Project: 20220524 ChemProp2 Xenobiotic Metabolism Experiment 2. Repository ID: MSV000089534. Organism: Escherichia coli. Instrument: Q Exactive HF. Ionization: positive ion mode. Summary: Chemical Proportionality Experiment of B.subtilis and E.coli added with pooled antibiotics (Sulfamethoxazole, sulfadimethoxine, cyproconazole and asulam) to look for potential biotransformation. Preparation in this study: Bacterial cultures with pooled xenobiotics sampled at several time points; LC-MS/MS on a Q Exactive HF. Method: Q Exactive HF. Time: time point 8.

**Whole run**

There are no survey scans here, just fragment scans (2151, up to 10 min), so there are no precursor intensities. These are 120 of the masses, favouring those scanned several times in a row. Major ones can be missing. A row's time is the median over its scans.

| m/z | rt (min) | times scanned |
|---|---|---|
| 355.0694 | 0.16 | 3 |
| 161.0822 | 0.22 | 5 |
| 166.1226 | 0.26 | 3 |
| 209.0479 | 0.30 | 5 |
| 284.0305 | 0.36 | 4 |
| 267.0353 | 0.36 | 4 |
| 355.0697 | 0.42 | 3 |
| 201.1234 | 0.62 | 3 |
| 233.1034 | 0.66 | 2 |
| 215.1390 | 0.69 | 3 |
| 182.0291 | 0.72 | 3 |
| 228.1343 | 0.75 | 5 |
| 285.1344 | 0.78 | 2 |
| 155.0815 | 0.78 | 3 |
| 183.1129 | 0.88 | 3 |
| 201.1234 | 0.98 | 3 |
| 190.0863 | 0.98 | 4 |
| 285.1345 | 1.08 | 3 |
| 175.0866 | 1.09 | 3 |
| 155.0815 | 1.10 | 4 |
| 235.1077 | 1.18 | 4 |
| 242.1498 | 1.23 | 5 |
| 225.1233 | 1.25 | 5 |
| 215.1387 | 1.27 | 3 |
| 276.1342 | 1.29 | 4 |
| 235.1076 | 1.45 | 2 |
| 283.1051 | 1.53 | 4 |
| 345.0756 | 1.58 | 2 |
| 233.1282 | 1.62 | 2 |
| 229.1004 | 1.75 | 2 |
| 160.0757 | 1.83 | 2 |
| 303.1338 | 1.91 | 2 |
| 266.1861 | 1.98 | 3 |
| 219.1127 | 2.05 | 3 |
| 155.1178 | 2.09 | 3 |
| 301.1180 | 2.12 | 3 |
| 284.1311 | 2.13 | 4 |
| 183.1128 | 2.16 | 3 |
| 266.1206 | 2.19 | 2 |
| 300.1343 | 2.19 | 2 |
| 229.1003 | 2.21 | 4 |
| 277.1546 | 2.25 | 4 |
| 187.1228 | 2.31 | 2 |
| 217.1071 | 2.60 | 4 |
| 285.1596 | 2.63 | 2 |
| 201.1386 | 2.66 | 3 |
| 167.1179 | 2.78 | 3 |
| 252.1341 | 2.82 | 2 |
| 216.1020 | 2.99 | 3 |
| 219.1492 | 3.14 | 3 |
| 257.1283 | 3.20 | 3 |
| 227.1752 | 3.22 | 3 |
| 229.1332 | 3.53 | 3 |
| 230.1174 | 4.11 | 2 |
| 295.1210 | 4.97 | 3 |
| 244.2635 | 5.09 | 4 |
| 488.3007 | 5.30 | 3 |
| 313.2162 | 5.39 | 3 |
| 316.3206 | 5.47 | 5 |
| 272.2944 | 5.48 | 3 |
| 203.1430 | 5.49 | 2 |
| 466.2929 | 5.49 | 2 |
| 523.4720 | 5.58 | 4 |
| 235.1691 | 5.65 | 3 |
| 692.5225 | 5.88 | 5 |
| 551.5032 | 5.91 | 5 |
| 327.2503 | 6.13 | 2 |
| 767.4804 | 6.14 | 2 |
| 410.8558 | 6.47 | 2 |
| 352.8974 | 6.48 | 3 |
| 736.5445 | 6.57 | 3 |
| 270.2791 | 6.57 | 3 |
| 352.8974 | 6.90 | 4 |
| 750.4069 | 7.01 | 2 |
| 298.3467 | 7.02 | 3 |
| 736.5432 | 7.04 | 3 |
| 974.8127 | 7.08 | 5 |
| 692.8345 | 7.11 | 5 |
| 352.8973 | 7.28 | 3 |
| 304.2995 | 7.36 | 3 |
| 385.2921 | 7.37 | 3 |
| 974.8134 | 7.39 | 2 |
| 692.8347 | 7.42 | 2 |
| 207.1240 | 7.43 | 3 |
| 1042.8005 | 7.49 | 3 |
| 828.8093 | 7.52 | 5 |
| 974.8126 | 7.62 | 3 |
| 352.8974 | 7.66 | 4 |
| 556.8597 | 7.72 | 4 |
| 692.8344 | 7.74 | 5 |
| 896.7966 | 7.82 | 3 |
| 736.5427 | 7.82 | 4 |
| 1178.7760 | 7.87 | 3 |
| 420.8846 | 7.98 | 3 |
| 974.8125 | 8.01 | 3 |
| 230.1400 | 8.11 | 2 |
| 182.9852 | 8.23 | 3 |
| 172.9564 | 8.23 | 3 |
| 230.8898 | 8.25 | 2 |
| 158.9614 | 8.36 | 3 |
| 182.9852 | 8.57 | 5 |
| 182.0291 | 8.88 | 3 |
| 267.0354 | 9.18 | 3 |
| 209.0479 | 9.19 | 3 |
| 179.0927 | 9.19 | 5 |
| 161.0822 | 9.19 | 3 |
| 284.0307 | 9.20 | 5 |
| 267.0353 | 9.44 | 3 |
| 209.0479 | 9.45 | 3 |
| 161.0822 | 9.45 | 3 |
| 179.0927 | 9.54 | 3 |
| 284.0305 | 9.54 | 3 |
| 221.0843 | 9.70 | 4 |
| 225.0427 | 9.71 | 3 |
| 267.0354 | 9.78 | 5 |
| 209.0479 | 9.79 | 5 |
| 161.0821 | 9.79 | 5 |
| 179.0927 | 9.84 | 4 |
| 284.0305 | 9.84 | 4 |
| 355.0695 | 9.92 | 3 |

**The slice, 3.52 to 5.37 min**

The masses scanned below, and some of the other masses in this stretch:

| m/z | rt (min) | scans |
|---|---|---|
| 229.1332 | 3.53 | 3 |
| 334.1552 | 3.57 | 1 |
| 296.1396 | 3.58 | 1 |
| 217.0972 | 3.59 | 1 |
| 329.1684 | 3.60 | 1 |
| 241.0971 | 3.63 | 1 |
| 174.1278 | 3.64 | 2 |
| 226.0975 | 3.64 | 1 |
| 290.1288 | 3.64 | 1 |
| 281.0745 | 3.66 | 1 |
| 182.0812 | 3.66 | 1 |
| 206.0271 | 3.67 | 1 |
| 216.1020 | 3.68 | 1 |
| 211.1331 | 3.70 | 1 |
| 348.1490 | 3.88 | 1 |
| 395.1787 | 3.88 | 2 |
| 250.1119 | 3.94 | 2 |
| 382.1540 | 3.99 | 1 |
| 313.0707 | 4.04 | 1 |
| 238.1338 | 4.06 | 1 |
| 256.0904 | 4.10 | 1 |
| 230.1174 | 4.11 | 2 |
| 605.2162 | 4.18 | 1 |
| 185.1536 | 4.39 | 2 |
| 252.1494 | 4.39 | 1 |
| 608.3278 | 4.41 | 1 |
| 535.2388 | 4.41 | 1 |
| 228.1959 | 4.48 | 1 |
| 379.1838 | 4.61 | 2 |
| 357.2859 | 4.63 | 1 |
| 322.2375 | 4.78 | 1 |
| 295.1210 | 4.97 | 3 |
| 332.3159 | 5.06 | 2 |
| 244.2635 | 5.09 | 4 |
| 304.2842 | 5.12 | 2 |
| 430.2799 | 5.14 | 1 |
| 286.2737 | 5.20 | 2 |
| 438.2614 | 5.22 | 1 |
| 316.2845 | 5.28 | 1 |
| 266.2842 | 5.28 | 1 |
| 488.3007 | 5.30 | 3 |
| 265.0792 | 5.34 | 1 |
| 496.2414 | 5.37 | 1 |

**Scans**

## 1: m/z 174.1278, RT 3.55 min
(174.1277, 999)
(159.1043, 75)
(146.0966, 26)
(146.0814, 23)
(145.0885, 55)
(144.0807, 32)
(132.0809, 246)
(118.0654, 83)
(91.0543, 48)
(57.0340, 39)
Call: Putatively 2,2,4-Trimethyl-1,2-dihydroquinoline (C12H15N, [M+H]+): CC1=CC(C)(C)Nc2ccccc21.
Peak formulas, by exact mass:
118.0654: C8H8N+ loss of C4H8
132.0809: C9H10N+ loss of C3H6
144.0807: C10H10N+ loss of C2H6
145.0885: C10H11N+•
159.1043: C11H13N+•
174.1277: C12H16N+ (precursor)

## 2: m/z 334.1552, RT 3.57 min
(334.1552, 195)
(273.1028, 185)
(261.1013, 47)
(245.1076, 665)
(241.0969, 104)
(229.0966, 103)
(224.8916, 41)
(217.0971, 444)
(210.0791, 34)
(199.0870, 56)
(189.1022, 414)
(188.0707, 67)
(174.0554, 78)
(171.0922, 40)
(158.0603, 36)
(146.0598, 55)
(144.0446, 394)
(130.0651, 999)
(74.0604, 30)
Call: C20H20N3O2+; most likely C20H19N3O2 as [M+H]+. No structure assigned. Estimated probability 0.97.
Peak formulas, by exact mass:
130.0651: C9H8N+
144.0446: C9H6NO+ loss of C11H14N2O
146.0598: C9H8NO+ loss of C11H12N2O
174.0554: C10H8NO2+ loss of C10H12N2
188.0707: C11H10NO2+ loss of C9H10N2
189.1022: C11H13N2O+ loss of C9H7NO
199.0870: C12H11N2O+ loss of C8H9NO
217.0971: C12H13N2O2+ loss of C8H7N
229.0966: C13H13N2O2+ loss of C7H7N
241.0969: C14H13N2O2+ loss of C6H7N
245.1076: C17H13N2+ loss of C3H7NO2
273.1028: C18H13N2O+ loss of C2H7NO
334.1552: C20H20N3O2+ (precursor)

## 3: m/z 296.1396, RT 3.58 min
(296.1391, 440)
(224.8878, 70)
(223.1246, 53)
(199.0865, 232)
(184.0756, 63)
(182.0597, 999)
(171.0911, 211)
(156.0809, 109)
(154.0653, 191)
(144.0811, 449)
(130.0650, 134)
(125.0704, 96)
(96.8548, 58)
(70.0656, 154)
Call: C17H18N3O2+; most likely C17H17N3O2 as [M+H]+. No structure assigned. Estimated probability 0.98.
Structure candidates for C17H17N3O2 [M+H]+, most likely first:
O=C1C2Cc3c([nH]c4ccccc34)CN2C(=O)C2CCCN12 0.48
Cc1[nH]c2ccccc2c1C=C1NC(=O)C2CCCN2C1=O 0.05
O=C1C2Cc3c([nH]c4ccccc34)CN2C(=O)CN1C1CC1 0.04
something else 0.43
Peak formulas, by exact mass:
70.0656: C4H8N+
125.0704: C6H9N2O+ loss of C11H9NO
130.0650: C9H8N+ loss of C8H10N2O2
144.0811: C10H10N+ loss of C7H8N2O2
154.0653: C11H8N+ loss of C6H10N2O2
156.0809: C11H10N+ loss of C6H8N2O2
171.0911: C11H11N2+ loss of C6H7NO2
182.0597: C12H8NO+ loss of C5H10N2O
184.0756: C12H10NO+ loss of C5H8N2O
199.0865: C12H11N2O+ loss of C5H7NO
296.1391: C17H18N3O2+ (precursor)

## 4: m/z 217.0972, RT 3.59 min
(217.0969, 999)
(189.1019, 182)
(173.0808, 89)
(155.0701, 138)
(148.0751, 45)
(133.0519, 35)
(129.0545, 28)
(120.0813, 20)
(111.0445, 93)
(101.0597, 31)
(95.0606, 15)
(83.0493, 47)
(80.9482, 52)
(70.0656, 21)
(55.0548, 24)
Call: C12H13N2O2+; most likely C12H12N2O2 as [M+H]+. No structure assigned. Estimated probability 0.95.
Peak formulas, by exact mass:
55.0548: C4H7+ loss of C8H6N2O2
70.0656: C4H8N+ loss of C8H5NO2
83.0493: C5H7O+ loss of C7H6N2O
95.0606: C5H7N2+ loss of C7H6O2
101.0597: C5H9O2+ loss of C7H4N2
111.0445: C6H7O2+ loss of C6H6N2
120.0813: C8H10N+ loss of C4H3NO2
133.0519: C8H7NO+•
148.0751: C9H10NO+ loss of C3H3NO
189.1019: C11H13N2O+ loss of CO
217.0969: C12H13N2O2+ (precursor)

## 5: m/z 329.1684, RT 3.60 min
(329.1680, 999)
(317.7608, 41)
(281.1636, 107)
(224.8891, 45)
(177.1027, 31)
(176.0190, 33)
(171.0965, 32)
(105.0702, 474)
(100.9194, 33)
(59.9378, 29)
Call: C19H25N2OS+; most likely C19H24N2OS as [M+H]+. No structure assigned. A better scan would help confirm this. Estimated probability 0.76.
Peak formulas, by exact mass:
105.0702: C8H9+
177.1027: C10H13N2O+ loss of C9H12S
329.1680: C19H25N2OS+ (precursor)

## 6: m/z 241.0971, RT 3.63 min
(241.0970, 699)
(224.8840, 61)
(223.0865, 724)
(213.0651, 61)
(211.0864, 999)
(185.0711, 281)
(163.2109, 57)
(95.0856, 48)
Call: C14H13N2O2+; most likely C14H12N2O2 as [M+H]+. No structure assigned. Estimated probability 1.00.
Structure candidates for C14H12N2O2 [M+H]+, most likely first:
3-hydroxy-1-(9H-pyrido[3,4-b]indol-1-yl)propan-1-one, O=C(CCO)c1nccc2c1[nH]c1ccccc12 (in silico) 0.21
something else 0.79
Peak formulas, by exact mass:
185.0711: C11H9N2O+ loss of C3H4O
211.0864: C13H11N2O+ loss of CH2O
213.0651: C12H9N2O2+ loss of C2H4
223.0865: C14H11N2O+ loss of H2O
241.0970: C14H13N2O2+ (precursor)

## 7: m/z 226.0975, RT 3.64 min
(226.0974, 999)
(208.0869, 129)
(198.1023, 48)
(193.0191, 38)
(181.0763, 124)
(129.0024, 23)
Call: C13H12N3O+; most likely C13H11N3O as [M+H]+. No structure assigned. Estimated probability 0.96.
Peak formulas, by exact mass:
181.0763: C12H9N2+ loss of CH3NO
198.1023: C12H12N3+ loss of CO
208.0869: C13H10N3+ loss of H2O
226.0974: C13H12N3O+ (precursor)

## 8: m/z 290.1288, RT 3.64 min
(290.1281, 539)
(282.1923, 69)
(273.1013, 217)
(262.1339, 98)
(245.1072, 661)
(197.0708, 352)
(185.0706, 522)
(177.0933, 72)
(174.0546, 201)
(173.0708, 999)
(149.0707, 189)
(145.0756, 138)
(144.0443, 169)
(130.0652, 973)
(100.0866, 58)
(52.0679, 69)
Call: Ion formula C18H16N3O+; adduct and structure open. Estimated probability 1.00.
Structure candidates for C18H15N3O [M+H]+, most likely first:
2,2-bis(1H-indol-3-yl)acetamide, NC(=O)C(c1c[nH]c2ccccc12)c1c[nH]c2ccccc12 0.13
O=C1CC2c3ccccc3NC2c2[nH]c3ccccc3c2N1 0.07
O=C(NCc1c[nH]c2ccccc12)c1cc2ccccc2[nH]1 (in silico) 0.05
3-(1H-indol-3-ylmethyl)-1,3-dihydro-1,4-benzodiazepin-2-one, O=C1Nc2ccccc2C=NC1Cc1c[nH]c2ccccc12 0.04
something else 0.71
Peak formulas, by exact mass:
130.0652: C9H8N+ loss of C9H8N2O
144.0443: C9H6NO+ loss of C9H10N2
145.0756: C9H9N2+ loss of C9H7NO
149.0707: C8H9N2O+ loss of C10H7N
173.0708: C10H9N2O+ loss of C8H7N
185.0706: C11H9N2O+ loss of C7H7N
197.0708: C12H9N2O+ loss of C6H7N
245.1072: C17H13N2+ loss of CH3NO
262.1339: C17H16N3+ loss of CO
290.1281: C18H16N3O+ (precursor)

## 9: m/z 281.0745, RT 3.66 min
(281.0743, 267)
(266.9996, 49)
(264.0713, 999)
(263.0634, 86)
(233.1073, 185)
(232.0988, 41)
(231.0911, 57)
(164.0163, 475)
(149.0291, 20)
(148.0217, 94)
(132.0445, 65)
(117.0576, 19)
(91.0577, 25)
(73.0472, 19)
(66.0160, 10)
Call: C16H13N2OS+; most likely C16H12N2OS as [M+H]+. No structure assigned. Estimated probability 0.98.
Structure candidates for C16H12N2OS [M+H]+, most likely first:
3-(1H-indol-3-ylsulfinyl)-1H-indole, O=S(c1c[nH]c2ccccc12)c1c[nH]c2ccccc12 0.34
2-(1H-indol-2-ylsulfinyl)-1H-indole, O=S(c1cc2ccccc2[nH]1)c1cc2ccccc2[nH]1 0.10
something else 0.56
Peak formulas, by exact mass:
132.0445: C8H6NO+ loss of C8H7NS
148.0217: C8H6NS+ loss of C8H7NO
164.0163: C8H6NOS+ loss of C8H7N
231.0911: C16H11N2+ loss of H2OS
233.1073: C16H13N2+ loss of OS
263.0634: C16H11N2S+ loss of H2O
264.0713: C16H12N2S+•
281.0743: C16H13N2OS+ (precursor)

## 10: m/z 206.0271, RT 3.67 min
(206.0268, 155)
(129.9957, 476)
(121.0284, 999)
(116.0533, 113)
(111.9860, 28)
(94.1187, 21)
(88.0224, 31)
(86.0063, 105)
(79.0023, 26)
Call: C10H8NO2S+; most likely C10H7NO2S as [M+H]+. No structure assigned. Estimated probability 0.98. Class: Organooxygen compounds.
Structure candidates for C10H7NO2S [M+H]+, most likely first:
(4-hydroxyphenyl)-(1,3-thiazol-2-yl)methanone, O=C(c1ccc(O)cc1)c1nccs1 0.44
(2-hydroxyphenyl)-(1,3-thiazol-2-yl)methanone, O=C(c1nccs1)c1ccccc1O 0.32
something else 0.24
Peak formulas, by exact mass:
86.0063: C3H4NS+ loss of C7H4O2
121.0284: C7H5O2+ loss of C3H3NS
129.9957: C4H4NO2S+ loss of C6H4
206.0268: C10H8NO2S+ (precursor)

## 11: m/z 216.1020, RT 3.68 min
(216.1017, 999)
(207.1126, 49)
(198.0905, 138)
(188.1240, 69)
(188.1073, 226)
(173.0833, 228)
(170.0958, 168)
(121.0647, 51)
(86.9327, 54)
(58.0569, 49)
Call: C13H14NO2+; most likely C13H13NO2 as [M+H]+. No structure assigned. Estimated probability 0.96.
Peak formulas, by exact mass:
121.0647: C8H9O+ loss of C5H5NO
170.0958: C12H12N+ loss of CH2O2
173.0833: C11H11NO+•
188.1073: C12H14NO+ loss of CO
216.1017: C13H14NO2+ (precursor)

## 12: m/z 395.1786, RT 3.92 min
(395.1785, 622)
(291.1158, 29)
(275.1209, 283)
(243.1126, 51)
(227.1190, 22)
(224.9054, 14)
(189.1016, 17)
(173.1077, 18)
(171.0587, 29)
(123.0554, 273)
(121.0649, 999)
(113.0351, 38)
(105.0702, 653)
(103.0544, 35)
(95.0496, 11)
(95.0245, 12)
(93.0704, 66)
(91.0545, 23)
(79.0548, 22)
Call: Ion formula C23H27N2O2S+; adduct and structure open. Estimated probability 0.98.
Peak formulas, by exact mass:
93.0704: C7H9+
105.0702: C8H9+
121.0649: C8H9O+
123.0554: C6H7N2O+
243.1126: C14H15N2O2+ loss of C9H12S
275.1209: C15H19N2OS+ loss of C8H8O
395.1785: C23H27N2O2S+ (precursor)

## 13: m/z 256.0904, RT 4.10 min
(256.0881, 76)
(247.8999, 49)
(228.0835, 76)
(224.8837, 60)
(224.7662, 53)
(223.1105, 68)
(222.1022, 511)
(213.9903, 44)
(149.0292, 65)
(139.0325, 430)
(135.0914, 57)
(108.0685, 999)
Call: C14H14N3S+; most likely C14H13N3S as [M+H]+. No structure assigned. Estimated probability 0.97. Class: Indoles and derivatives.
Peak formulas, by exact mass:
108.0685: C6H8N2+•
135.0914: C8H11N2+ loss of C6H3NS
139.0325: C6H7N2S+ loss of C8H7N
222.1022: C14H12N3+ loss of H2S
256.0881: C14H14N3S+ (precursor)

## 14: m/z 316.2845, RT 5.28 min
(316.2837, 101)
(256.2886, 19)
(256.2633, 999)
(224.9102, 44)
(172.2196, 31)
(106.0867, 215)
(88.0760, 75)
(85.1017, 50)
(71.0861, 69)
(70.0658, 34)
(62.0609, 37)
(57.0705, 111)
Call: Ion formula C18H38NO3+; adduct and structure open. Estimated probability 1.00.
Peak formulas, by exact mass:
57.0705: C4H9+
71.0861: C5H11+
85.1017: C6H13+
88.0760: C4H10NO+
106.0867: C4H12NO2+
256.2633: C16H34NO+ loss of C2H4O2
316.2837: C18H38NO3+ (precursor)

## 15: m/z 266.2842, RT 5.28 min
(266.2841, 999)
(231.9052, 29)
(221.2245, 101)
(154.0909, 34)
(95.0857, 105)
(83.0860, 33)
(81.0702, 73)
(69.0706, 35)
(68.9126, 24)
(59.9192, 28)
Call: Ion formula C18H36N+; adduct and structure open. Estimated probability 0.99.
Peak formulas, by exact mass:
69.0706: C5H9+ loss of C13H27N
81.0702: C6H9+ loss of C12H27N
83.0860: C6H11+ loss of C12H25N
95.0857: C7H11+ loss of C11H25N
266.2841: C18H36N+ (precursor)

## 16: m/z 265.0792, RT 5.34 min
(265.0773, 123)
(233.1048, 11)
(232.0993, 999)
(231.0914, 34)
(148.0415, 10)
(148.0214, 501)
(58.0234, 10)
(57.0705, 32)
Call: C16H13N2S+; most likely C16H12N2S as [M+H]+. No structure assigned. Estimated probability 0.97.
Structure candidates for C16H12N2S [M+H]+, most likely first:
2-(1H-indol-2-ylsulfanyl)-1H-indole, c1ccc2[nH]c(Sc3cc4ccccc4[nH]3)cc2c1 0.18
3-(1H-indol-3-ylsulfanyl)-1H-indole, c1ccc2c(Sc3c[nH]c4ccccc34)c[nH]c2c1 0.07
5-(1H-indol-5-ylsulfanyl)-1H-indole, c1cc2cc(Sc3ccc4[nH]ccc4c3)ccc2[nH]1 0.04
c1ccc2c(c1)NC1c3[nH]c4ccccc4c3SC21 0.04
4-(1H-indol-4-ylsulfanyl)-1H-indole, c1cc(Sc2cccc3[nH]ccc23)c2cc[nH]c2c1 0.03
something else 0.64
Peak formulas, by exact mass:
148.0214: C8H6NS+ loss of C8H7N
232.0993: C16H12N2+•
265.0773: C16H13N2S+ (precursor)

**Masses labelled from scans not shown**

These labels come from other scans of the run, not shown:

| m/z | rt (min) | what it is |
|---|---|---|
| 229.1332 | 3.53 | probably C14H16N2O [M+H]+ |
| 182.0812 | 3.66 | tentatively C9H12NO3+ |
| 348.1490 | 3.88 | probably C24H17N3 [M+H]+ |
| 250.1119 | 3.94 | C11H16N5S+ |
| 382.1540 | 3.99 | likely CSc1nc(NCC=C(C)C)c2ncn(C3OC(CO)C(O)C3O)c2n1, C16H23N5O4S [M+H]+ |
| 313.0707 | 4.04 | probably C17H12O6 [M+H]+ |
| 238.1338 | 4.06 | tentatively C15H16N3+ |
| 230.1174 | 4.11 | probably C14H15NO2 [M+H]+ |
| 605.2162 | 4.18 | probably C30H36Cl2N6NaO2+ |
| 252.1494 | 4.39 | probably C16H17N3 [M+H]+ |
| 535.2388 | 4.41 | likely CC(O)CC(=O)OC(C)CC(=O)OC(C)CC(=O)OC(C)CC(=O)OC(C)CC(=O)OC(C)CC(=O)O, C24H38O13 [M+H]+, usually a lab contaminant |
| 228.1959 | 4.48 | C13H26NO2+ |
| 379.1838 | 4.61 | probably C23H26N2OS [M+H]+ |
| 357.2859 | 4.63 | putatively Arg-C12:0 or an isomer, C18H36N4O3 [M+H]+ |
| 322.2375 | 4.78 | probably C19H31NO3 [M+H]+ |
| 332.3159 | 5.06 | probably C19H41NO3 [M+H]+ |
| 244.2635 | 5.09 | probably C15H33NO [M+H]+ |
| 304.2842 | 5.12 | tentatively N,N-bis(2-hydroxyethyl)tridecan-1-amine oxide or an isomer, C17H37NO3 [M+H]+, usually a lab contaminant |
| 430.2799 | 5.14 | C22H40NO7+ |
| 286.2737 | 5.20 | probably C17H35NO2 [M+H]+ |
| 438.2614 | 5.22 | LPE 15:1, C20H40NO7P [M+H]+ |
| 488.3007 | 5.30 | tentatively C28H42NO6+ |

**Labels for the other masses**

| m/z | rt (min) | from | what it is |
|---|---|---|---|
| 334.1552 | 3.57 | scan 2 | probably C20H19N3O2 [M+H]+ |
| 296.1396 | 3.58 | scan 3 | probably C17H17N3O2 [M+H]+ |
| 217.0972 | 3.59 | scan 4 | probably C12H12N2O2 [M+H]+ |
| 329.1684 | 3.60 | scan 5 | probably C19H24N2OS [M+H]+ |
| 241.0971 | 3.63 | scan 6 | probably C14H12N2O2 [M+H]+ |
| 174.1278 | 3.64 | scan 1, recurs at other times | putatively 2,2,4-Trimethyl-1,2-dihydroquinoline, C12H15N [M+H]+, usually a lab contaminant (perhaps background, or a peak's tail) |
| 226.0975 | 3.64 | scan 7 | probably C13H11N3O [M+H]+ |
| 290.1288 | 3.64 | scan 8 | C18H16N3O+ |
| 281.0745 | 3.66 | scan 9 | probably C16H12N2OS [M+H]+ |
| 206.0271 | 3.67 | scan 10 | probably C10H7NO2S [M+H]+ |
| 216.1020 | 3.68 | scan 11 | probably C13H13NO2 [M+H]+ |
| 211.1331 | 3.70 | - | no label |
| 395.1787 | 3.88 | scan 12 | C23H27N2O2S+ |
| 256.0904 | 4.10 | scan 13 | probably C14H13N3S [M+H]+ |
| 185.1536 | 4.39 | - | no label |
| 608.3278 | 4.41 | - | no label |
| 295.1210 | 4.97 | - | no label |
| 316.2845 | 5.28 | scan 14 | C18H38NO3+ |
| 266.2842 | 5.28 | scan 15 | C18H36N+ |
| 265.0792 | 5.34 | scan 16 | probably C16H12N2S [M+H]+ |
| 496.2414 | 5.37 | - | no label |